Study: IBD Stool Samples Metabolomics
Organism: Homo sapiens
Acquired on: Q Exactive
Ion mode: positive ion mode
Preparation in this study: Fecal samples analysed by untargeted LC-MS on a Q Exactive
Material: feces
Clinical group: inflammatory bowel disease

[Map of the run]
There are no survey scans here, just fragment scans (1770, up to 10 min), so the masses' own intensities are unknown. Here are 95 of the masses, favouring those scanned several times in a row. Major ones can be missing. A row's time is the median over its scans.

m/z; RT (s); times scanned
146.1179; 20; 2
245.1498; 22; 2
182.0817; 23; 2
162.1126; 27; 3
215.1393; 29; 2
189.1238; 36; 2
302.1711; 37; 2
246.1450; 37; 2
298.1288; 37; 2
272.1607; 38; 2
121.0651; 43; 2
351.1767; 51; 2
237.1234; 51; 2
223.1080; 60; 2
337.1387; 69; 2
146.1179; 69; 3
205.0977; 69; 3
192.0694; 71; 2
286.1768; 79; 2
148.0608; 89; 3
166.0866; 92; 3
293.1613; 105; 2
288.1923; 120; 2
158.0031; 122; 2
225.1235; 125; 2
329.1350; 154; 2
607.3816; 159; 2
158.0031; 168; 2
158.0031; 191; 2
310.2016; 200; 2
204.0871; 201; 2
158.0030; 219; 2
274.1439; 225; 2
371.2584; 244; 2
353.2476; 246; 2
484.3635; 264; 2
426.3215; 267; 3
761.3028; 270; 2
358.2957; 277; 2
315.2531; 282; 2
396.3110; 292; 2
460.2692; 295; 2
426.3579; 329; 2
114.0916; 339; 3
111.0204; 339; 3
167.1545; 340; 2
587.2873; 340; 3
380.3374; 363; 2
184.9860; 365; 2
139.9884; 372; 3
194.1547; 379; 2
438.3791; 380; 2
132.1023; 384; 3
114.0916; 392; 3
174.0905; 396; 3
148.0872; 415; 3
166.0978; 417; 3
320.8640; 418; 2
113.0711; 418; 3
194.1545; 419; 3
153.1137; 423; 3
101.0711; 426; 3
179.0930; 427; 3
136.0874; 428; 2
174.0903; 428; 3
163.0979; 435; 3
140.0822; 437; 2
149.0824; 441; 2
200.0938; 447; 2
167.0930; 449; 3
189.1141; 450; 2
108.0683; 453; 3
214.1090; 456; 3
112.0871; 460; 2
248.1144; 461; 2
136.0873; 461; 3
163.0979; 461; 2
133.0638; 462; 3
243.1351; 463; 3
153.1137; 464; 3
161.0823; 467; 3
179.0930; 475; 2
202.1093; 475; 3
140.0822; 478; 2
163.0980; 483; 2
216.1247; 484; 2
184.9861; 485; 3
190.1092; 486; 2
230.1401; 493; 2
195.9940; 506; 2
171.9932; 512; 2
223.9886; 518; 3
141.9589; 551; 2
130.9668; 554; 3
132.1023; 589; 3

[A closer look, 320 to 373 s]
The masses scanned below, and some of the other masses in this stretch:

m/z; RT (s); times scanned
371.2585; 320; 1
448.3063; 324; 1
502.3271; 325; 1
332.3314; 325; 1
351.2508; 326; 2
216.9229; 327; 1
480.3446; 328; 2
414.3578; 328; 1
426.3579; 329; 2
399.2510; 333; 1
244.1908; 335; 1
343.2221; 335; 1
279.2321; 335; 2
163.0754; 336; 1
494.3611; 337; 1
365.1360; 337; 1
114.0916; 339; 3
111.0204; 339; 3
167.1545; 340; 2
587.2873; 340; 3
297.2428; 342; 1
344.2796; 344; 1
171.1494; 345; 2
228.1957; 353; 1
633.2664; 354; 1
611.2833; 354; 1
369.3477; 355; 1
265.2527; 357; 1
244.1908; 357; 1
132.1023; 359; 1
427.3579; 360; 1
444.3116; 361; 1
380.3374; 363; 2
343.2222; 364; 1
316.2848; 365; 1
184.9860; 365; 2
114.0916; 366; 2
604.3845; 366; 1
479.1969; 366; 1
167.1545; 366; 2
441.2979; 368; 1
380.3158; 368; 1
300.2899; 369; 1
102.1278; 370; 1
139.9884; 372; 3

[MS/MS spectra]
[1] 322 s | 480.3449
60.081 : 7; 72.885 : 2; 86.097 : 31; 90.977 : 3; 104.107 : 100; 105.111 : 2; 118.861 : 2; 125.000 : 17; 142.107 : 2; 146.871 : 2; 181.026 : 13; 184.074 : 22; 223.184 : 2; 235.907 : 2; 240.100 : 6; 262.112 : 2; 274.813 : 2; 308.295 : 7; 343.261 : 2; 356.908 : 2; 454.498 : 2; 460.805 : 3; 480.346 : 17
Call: Composition C24H51NO6P+; not identified further. Likely class: Glycerophospholipids.
Peak formulas, by exact mass:
  480.346 precursor
  308.295 C20H38NO+
  240.100 C8H19NO5P+
  184.074 C5H15NO4P+
  181.026 C5H10O5P+
  125.000 C2H6O4P+
  104.107 C5H14NO+
  86.097 C5H12N+
  60.081 C3H10N+

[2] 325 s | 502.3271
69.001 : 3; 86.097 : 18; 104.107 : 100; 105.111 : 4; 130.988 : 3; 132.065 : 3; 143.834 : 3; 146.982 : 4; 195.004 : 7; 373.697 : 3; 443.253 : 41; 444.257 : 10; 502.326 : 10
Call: Ion C24H50NNaO6P+, likely [M+Na]+ of C24H50NO6P; structure open. Likely class: Glycerophospholipids.
Peak formulas, by exact mass:
  502.326 precursor
  443.253 C21H41NaO6P+ (C3H9N lost)
  195.004 C3H9NaO6P+
  104.107 C5H14NO+
  86.097 C5H12N+

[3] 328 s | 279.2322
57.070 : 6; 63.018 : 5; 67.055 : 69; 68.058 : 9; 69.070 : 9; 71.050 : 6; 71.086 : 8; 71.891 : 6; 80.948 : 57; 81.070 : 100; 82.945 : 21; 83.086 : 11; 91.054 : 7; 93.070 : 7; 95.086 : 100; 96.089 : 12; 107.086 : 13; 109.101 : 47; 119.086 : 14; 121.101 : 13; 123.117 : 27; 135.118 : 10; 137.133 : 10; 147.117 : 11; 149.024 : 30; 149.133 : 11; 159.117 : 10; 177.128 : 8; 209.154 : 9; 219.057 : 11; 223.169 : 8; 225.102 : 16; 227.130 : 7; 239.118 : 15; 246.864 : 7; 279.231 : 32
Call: Composition C18H31O2+; not identified further. Likely class: Fatty Acyls.
Peak formulas, by exact mass:
  279.231 precursor
  223.169 C14H23O2+ (C4H8 lost)
  209.154 C13H21O2+ (C5H10 lost)
  177.128 C12H17O+ (C6H14O lost)
  149.133 C11H17+ (C7H14O2 lost)
  147.117 C11H15+ (C7H16O2 lost)
  137.133 C10H17+ (C8H14O2 lost)
  135.118 C10H15+ (C8H16O2 lost)
  123.117 C9H15+ (C9H16O2 lost)
  121.101 C9H13+ (C9H18O2 lost)
  119.086 C9H11+ (C9H20O2 lost)
  109.101 C8H13+ (C10H18O2 lost)
  107.086 C8H11+ (C10H20O2 lost)
  95.086 C7H11+ (C11H20O2 lost)
  93.070 C7H9+ (C11H22O2 lost)
  91.054 C7H7+ (C11H24O2 lost)
  83.086 C6H11+ (C12H20O2 lost)
  81.070 C6H9+ (C12H22O2 lost)
  71.086 C5H11+
  71.050 C4H7O+
  69.070 C5H9+
  67.055 C5H7+
  57.070 C4H9+

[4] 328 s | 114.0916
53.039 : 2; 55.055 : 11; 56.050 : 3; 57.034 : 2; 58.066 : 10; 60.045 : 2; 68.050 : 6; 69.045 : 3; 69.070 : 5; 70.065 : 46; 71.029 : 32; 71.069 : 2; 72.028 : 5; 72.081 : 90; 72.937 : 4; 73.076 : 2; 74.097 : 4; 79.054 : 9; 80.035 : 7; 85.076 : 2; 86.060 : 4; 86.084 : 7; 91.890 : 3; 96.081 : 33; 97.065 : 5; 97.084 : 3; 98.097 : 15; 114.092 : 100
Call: Composition C6H12NO+; not identified further.
Peak formulas, by exact mass:
  114.092 precursor
  97.065 C6H9O+ (NH3 lost)
  96.081 C6H10N+ (H2O lost)
  86.060 C4H8NO+ (C2H4 lost)
  79.054 C6H7+ (H2O + NH3 lost)
  72.081 C4H10N+ (C2H2O lost)
  70.065 C4H8N+ (C2H4O lost)
  69.070 C5H9+ (CH3NO lost)
  68.050 C4H6N+ (C2H6O lost)
  58.066 C3H8N+ (C3H4O lost)
  55.055 C4H7+ (C2H5NO lost)

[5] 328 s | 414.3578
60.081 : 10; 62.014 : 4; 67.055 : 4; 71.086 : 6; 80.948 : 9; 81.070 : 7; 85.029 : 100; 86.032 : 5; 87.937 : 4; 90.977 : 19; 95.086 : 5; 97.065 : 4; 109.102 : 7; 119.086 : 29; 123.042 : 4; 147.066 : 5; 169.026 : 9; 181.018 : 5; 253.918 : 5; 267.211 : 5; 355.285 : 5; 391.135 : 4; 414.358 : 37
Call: Lipid: CAR 17:0 (C24H47NO4, [M+H]+).
Peak formulas, by exact mass:
  414.358 precursor
  355.285 C21H39O4+ (C3H9N lost)
  119.086 C9H11+
  109.102 C8H13+
  97.065 C6H9O+
  95.086 C7H11+
  85.029 C4H5O2+
  81.070 C6H9+
  71.086 C5H11+
  60.081 C3H10N+

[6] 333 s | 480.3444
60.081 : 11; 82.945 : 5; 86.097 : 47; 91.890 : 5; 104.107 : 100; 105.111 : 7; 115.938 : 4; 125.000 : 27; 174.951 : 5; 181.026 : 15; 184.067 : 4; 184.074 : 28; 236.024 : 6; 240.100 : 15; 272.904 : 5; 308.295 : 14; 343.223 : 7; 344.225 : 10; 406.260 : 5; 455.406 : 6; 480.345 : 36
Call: Elutes with scan 2, and the two masses fit one molecule, C24H50NO6P, as [M+Na]+ there and [M+H]+ here. That would make the ion C24H51NO6P+.
Peak formulas, by exact mass:
  480.345 precursor
  308.295 C20H38NO+
  240.100 C8H19NO5P+
  184.074 C5H15NO4P+
  181.026 C5H10O5P+
  125.000 C2H6O4P+
  104.107 C5H14NO+
  86.097 C5H12N+
  60.081 C3H10N+

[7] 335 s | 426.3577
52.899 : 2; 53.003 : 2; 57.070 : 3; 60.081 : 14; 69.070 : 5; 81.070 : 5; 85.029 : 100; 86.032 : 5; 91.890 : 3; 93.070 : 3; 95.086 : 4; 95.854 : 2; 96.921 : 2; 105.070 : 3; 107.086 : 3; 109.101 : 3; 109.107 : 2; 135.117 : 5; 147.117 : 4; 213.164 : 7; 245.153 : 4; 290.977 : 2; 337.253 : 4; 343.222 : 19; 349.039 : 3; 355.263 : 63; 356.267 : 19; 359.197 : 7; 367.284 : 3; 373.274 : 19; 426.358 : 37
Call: acylcarnitine; CAR 18:1; C25H47NO4; [M+H]+.
Peak formulas, by exact mass:
  426.358 precursor
  213.164 C16H21+
  147.117 C11H15+
  135.117 C10H15+
  95.086 C7H11+
  85.029 C4H5O2+
  81.070 C6H9+
  69.070 C5H9+
  60.081 C3H10N+

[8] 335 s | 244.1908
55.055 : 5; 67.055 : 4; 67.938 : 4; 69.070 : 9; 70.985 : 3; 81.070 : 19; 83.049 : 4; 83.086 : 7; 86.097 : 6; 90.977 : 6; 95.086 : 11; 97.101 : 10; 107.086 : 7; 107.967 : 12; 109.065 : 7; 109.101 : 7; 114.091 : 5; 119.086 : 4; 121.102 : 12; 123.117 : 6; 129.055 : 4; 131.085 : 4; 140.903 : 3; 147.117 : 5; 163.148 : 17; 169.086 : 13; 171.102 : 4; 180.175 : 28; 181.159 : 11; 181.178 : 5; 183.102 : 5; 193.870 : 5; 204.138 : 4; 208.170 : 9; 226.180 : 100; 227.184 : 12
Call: Ion C13H26NO3+, likely [M+H]+ of C13H25NO3; structure open. Likely class: Fatty Acyls.
Structure candidates for C13H25NO3 [M+H]+, most likely first:
  13-amino-13-oxotridecanoic acid, NC(=O)CCCCCCCCCCCC(=O)O (in silico) (0.21)
  none of these (0.79)
Peak formulas, by exact mass:
  226.180 C13H24NO2+ (H2O lost)
  208.170 C13H22NO+ (2 H2O lost)
  181.159 C12H21O+ (CH5NO2 lost)
  180.175 C12H22N+ (CH2O2 + H2O lost)
  163.148 C12H19+
  147.117 C11H15+
  131.085 C10H11+
  129.055 C6H9O3+ (C7H17N lost)
  123.117 C9H15+ (C4H11NO3 lost)
  121.102 C9H13+
  114.091 C6H12NO+ (C7H14O2 lost)
  109.101 C8H13+ (C5H13NO3 lost)
  109.065 C7H9O+
  107.086 C8H11+
  97.101 C7H13+ (C6H13NO3 lost)
  95.086 C7H11+ (C6H15NO3 lost)
  86.097 C5H12N+ (C8H14O3 lost)
  83.086 C6H11+ (C7H15NO3 lost)
  81.070 C6H9+ (C7H17NO3 lost)
  69.070 C5H9+ (C8H17NO3 lost)
  55.055 C4H7+ (C9H19NO3 lost)

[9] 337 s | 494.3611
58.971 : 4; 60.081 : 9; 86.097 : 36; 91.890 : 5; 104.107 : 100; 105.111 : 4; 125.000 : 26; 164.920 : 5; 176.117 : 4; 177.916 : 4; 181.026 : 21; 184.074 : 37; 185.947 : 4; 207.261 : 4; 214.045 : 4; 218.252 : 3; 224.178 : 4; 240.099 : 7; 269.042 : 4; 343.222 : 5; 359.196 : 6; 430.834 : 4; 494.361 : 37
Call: Likely the lipid LPC O-17:1 (C25H52NO6P, [M+H]+).
Peak formulas, by exact mass:
  494.361 precursor
  184.074 C5H15NO4P+
  181.026 C5H10O5P+
  125.000 C2H6O4P+
  104.107 C5H14NO+
  86.097 C5H12N+
  60.081 C3H10N+

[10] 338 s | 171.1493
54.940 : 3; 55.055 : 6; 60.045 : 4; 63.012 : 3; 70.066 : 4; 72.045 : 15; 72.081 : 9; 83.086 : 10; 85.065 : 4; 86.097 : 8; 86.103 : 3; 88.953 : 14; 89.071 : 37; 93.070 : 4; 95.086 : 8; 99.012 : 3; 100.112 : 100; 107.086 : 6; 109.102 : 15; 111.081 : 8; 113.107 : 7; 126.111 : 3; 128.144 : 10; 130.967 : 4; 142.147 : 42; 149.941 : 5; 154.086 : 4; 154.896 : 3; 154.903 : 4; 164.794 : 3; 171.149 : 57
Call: Ion C9H19N2O+, likely [M+H]+ of C9H18N2O; structure open.
Structure candidates for C9H18N2O [M+H]+, most likely first:
  3-amino-N-cyclohexylpropanamide, NCCC(=O)NC1CCCCC1 (0.04)
  1-Cyclohexyl-3-ethylurea, CCNC(=O)NC1CCCCC1 (0.04)
  2-amino-N-cyclohexylpropanamide, CC(N)C(=O)NC1CCCCC1 (0.03)
  none of these (0.89)
Peak formulas, by exact mass:
  171.149 precursor
  128.144 C8H18N+ (HNCO lost)
  113.107 C6H13N2+ (C3H6O lost)
  111.081 C7H11O+ (C2H8N2 lost)
  109.102 C8H13+ (CH6N2O lost)
  107.086 C8H11+
  100.112 C6H14N+ (C3H5NO lost)
  95.086 C7H11+ (C2H8N2O lost)
  89.071 C3H9N2O+ (C6H10 lost)
  86.097 C5H12N+ (C4H7NO lost)
  83.086 C6H11+ (C3H8N2O lost)
  72.081 C4H10N+ (C5H9NO lost)
  72.045 C3H6NO+ (C6H13N lost)
  70.066 C4H8N+ (C5H11NO lost)
  55.055 C4H7+ (C5H12N2O lost)

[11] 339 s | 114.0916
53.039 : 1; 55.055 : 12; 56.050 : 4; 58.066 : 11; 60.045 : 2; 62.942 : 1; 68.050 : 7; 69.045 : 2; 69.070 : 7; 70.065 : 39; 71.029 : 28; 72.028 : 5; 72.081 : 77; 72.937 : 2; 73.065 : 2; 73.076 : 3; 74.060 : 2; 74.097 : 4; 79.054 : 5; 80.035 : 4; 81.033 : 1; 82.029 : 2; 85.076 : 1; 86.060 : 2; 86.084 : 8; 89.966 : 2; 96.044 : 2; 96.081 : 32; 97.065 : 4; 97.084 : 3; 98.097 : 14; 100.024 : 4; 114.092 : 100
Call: Composition C6H12NO+; not identified further.
Peak formulas, by exact mass:
  114.092 precursor
  97.065 C6H9O+ (NH3 lost)
  96.081 C6H10N+ (H2O lost)
  79.054 C6H7+ (H2O + NH3 lost)
  72.081 C4H10N+ (C2H2O lost)
  70.065 C4H8N+ (C2H4O lost)
  69.070 C5H9+ (CH3NO lost)
  68.050 C4H6N+ (C2H6O lost)
  58.066 C3H8N+ (C3H4O lost)
  56.050 C3H6N+ (C3H6O lost)
  55.055 C4H7+ (C2H5NO lost)

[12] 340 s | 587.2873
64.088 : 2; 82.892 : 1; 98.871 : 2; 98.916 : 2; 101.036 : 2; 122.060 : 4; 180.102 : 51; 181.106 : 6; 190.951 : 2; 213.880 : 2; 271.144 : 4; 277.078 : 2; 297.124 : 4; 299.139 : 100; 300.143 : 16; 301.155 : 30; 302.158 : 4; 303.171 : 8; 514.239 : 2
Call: Composition C33H39N4O6+; not identified further. Likely class: Tetrapyrroles and derivatives.
Peak formulas, by exact mass:
  303.171 C17H23N2O3+
  301.155 C17H21N2O3+
  299.139 C17H19N2O3+
  297.124 C17H17N2O3+
  271.144 C16H19N2O2+
  180.102 C10H14NO2+
  122.060 C7H8NO+

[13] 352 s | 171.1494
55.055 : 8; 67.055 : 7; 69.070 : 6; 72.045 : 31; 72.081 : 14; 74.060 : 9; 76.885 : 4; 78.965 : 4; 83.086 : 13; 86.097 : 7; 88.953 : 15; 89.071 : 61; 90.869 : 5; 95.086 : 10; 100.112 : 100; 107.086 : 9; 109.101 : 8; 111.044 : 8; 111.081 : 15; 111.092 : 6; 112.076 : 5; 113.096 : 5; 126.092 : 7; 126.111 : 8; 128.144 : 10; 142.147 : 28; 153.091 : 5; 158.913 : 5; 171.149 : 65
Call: Ion C9H19N2O+, likely [M+H]+ of C9H18N2O; structure open.
Structure candidates for C9H18N2O [M+H]+, most likely first:
  3-amino-N-cyclohexylpropanamide, NCCC(=O)NC1CCCCC1 (0.04)
  1-Cyclohexyl-3-ethylurea, CCNC(=O)NC1CCCCC1 (0.04)
  2-amino-N-cyclohexylpropanamide, CC(N)C(=O)NC1CCCCC1 (0.03)
  none of these (0.89)
Peak formulas, by exact mass:
  171.149 precursor
  128.144 C8H18N+ (HNCO lost)
  126.092 C7H12NO+ (C2H7N lost)
  113.096 C7H13O+ (C2H6N2 lost)
  112.076 C6H10NO+ (C3H9N lost)
  111.092 C6H11N2+ (C3H8O lost)
  111.081 C7H11O+ (C2H8N2 lost)
  109.101 C8H13+ (CH6N2O lost)
  107.086 C8H11+
  100.112 C6H14N+ (C3H5NO lost)
  95.086 C7H11+ (C2H8N2O lost)
  89.071 C3H9N2O+ (C6H10 lost)
  86.097 C5H12N+ (C4H7NO lost)
  83.086 C6H11+ (C3H8N2O lost)
  74.060 C3H8NO+ (C6H11N lost)
  72.081 C4H10N+ (C5H9NO lost)
  72.045 C3H6NO+ (C6H13N lost)
  69.070 C5H9+ (C4H10N2O lost)
  67.055 C5H7+ (C4H12N2O lost)
  55.055 C4H7+ (C5H12N2O lost)

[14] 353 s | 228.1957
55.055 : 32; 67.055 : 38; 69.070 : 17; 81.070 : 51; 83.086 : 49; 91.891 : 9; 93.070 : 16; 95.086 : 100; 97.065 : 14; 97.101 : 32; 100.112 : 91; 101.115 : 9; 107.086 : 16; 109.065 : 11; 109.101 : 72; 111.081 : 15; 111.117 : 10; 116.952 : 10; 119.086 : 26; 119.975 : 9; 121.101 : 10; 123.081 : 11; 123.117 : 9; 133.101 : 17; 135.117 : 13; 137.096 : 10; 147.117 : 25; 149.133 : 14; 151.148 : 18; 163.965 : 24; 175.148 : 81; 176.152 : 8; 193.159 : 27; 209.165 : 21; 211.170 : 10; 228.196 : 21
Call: Composition C13H26NO2+; not identified further.
Peak formulas, by exact mass:
  228.196 precursor
  211.170 C13H23O2+ (NH3 lost)
  193.159 C13H21O+ (H2O + NH3 lost)
  175.148 C13H19+ (2 H2O + NH3 lost)
  151.148 C11H19+ (C2H7NO2 lost)
  149.133 C11H17+
  147.117 C11H15+
  135.117 C10H15+
  133.101 C10H13+
  123.117 C9H15+ (C4H11NO2 lost)
  123.081 C8H11O+
  121.101 C9H13+
  119.086 C9H11+
  111.117 C8H15+ (C5H11NO2 lost)
  111.081 C7H11O+ (C6H15NO lost)
  109.101 C8H13+ (C5H13NO2 lost)
  109.065 C7H9O+
  107.086 C8H11+
  100.112 C6H14N+ (C7H12O2 lost)
  97.101 C7H13+ (C6H13NO2 lost)
  97.065 C6H9O+ (C7H17NO lost)
  95.086 C7H11+ (C6H15NO2 lost)
  93.070 C7H9+
  83.086 C6H11+ (C7H15NO2 lost)
  81.070 C6H9+ (C7H17NO2 lost)
  69.070 C5H9+ (C8H17NO2 lost)
  67.055 C5H7+ (C8H19NO2 lost)
  55.055 C4H7+ (C9H19NO2 lost)

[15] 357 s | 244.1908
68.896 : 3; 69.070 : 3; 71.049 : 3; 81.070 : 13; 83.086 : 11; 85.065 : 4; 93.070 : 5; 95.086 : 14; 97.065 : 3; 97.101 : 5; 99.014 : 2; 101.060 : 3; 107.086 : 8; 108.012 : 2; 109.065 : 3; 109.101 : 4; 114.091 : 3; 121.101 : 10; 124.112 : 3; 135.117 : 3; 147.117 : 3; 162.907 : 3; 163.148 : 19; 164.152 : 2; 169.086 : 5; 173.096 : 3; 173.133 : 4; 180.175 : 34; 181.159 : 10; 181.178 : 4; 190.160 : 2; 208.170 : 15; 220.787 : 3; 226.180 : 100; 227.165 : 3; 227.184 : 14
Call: Ion C13H26NO3+, likely [M+H]+ of C13H25NO3; structure open. Likely class: Fatty Acyls.
Structure candidates for C13H25NO3 [M+H]+, most likely first:
  13-amino-13-oxotridecanoic acid, NC(=O)CCCCCCCCCCCC(=O)O (in silico) (0.21)
  none of these (0.79)
Peak formulas, by exact mass:
  226.180 C13H24NO2+ (H2O lost)
  208.170 C13H22NO+ (2 H2O lost)
  181.159 C12H21O+ (CH5NO2 lost)
  180.175 C12H22N+ (CH2O2 + H2O lost)
  173.133 C13H17+
  163.148 C12H19+
  121.101 C9H13+
  109.101 C8H13+ (C5H13NO3 lost)
  107.086 C8H11+
  97.101 C7H13+ (C6H13NO3 lost)
  95.086 C7H11+ (C6H15NO3 lost)
  93.070 C7H9+
  83.086 C6H11+ (C7H15NO3 lost)
  81.070 C6H9+ (C7H17NO3 lost)

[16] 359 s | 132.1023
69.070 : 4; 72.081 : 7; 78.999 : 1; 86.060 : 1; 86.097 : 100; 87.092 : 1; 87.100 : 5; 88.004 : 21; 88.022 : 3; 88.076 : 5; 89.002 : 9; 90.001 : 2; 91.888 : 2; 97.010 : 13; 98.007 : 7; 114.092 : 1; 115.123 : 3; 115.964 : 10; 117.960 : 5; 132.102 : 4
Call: Ion C6H14NO2+, likely [M+H]+ of C6H13NO2; structure open. Likely class: Carboxylic acids and derivatives.
Structure candidates for C6H13NO2 [M+H]+, most likely first:
  Leucine, CC(C)CC(N)C(=O)O (0.13)
  Isoleucine, CCC(C)C(N)C(=O)O (0.06)
  Norleucine, CCCCC(N)C(=O)O (0.04)
  none of these (0.77)
Peak formulas, by exact mass:
  132.102 precursor
  88.076 C4H10NO+ (C2H4O lost)
  86.097 C5H12N+ (CH2O2 lost)
  72.081 C4H10N+ (C2H4O2 lost)

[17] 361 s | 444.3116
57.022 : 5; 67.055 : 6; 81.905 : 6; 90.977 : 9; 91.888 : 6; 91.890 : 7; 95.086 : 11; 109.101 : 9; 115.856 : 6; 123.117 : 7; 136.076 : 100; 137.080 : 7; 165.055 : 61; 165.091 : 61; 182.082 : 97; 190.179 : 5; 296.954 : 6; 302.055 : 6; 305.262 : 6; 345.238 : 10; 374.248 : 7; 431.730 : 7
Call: C27H41NO4, [M+H]+: FA 18:2 amide of tyrosine or an isomer (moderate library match). Class: N-acyl amide.
Peak formulas, by exact mass:
  182.082 C9H12NO3+
  165.091 C10H13O2+
  165.055 C9H9O3+
  136.076 C8H10NO+
  123.117 C9H15+
  109.101 C8H13+
  95.086 C7H11+
  67.055 C5H7+

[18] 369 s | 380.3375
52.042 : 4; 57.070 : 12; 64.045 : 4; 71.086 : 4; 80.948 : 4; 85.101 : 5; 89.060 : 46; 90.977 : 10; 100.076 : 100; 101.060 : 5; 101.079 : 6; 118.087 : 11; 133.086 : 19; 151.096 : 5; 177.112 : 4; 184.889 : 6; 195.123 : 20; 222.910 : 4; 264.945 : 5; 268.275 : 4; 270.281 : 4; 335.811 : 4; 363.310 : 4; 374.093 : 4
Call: Composition C20H46NO5+; not identified further. Likely class: Organooxygen compounds.
Peak formulas, by exact mass:
  363.310 C20H43O5+ (NH3 lost)
  195.123 C8H19O5+ (C12H27N lost)
  151.096 C6H15O4+
  101.060 C5H9O2+
  85.101 C6H13+
  71.086 C5H11+
  57.070 C4H9+

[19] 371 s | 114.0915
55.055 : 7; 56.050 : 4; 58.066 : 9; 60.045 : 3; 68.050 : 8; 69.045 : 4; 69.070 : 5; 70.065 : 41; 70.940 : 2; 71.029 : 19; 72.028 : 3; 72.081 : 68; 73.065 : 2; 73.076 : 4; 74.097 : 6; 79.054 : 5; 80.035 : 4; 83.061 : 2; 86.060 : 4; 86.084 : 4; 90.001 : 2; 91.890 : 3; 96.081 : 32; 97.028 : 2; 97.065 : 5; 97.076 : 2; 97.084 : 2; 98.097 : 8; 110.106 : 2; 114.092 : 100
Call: Composition C6H12NO+; not identified further.
Peak formulas, by exact mass:
  114.092 precursor
  97.065 C6H9O+ (NH3 lost)
  96.081 C6H10N+ (H2O lost)
  86.060 C4H8NO+ (C2H4 lost)
  79.054 C6H7+ (H2O + NH3 lost)
  72.081 C4H10N+ (C2H2O lost)
  70.065 C4H8N+ (C2H4O lost)
  69.070 C5H9+ (CH3NO lost)
  68.050 C4H6N+ (C2H6O lost)
  60.045 C2H6NO+ (C4H6 lost)
  58.066 C3H8N+ (C3H4O lost)
  56.050 C3H6N+ (C3H6O lost)
  55.055 C4H7+ (C2H5NO lost)

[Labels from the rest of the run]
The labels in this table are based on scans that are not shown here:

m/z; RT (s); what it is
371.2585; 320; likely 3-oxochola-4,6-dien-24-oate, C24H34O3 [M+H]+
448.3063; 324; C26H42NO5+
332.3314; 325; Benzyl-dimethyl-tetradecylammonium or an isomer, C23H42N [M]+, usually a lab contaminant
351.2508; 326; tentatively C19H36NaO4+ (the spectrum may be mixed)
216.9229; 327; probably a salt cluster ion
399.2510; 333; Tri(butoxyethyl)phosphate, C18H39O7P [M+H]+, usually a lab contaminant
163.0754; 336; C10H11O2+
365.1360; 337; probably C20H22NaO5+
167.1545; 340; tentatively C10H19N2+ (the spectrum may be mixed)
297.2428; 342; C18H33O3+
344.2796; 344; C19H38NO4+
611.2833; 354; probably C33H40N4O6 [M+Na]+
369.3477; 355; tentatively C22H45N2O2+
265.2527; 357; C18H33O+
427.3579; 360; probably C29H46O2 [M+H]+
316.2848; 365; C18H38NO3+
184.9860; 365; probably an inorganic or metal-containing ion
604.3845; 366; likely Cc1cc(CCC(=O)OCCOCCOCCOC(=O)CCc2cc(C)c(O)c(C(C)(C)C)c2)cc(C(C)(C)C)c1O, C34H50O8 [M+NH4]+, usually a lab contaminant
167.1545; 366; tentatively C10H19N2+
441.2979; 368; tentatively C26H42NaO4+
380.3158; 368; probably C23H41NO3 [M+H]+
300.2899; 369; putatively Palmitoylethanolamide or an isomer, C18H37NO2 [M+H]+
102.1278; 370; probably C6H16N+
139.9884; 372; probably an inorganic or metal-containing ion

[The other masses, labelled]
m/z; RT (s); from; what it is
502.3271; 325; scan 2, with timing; probably [M+Na]+ of the molecule that gives 480.3446 (C24H50NO6P)
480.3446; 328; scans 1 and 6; probably C24H50NO6P [M+H]+
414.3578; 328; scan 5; CAR 17:0, C24H47NO4 [M+H]+
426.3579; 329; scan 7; CAR 18:1, C25H47NO4 [M+H]+
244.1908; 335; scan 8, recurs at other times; probably C13H25NO3 [M+H]+ (perhaps background, or a peak's tail)
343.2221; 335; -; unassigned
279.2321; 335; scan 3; C18H31O2+
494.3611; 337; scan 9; likely LPC O-17:1, C25H52NO6P [M+H]+
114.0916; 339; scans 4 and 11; C6H12NO+
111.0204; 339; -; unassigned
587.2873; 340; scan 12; C33H39N4O6+
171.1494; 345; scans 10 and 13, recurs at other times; probably C9H18N2O [M+H]+ (perhaps background, or a peak's tail)
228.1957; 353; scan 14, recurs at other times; C13H26NO2+ (perhaps background, or a peak's tail)
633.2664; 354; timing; probably [M+2Na-H]+ of the molecule that gives 611.2833 (C33H40N4O6)
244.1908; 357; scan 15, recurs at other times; probably C13H25NO3 [M+H]+ (perhaps background, or a peak's tail)
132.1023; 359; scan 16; probably C6H13NO2 [M+H]+
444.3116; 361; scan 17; tentatively FA 18:2 amide of tyrosine or an isomer, C27H41NO4 [M+H]+
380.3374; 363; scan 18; C20H46NO5+
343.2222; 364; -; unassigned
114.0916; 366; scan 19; C6H12NO+
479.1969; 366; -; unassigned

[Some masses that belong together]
- At 328 s, 2 masses probably come from one molecule, C24H50NO6P: 480.3446 [M+H]+ and 502.3271 [M+Na]+.
- At 354 s, 2 masses probably come from one molecule, C33H40N4O6: 611.2833 [M+Na]+ and 633.2664 [M+2Na-H]+.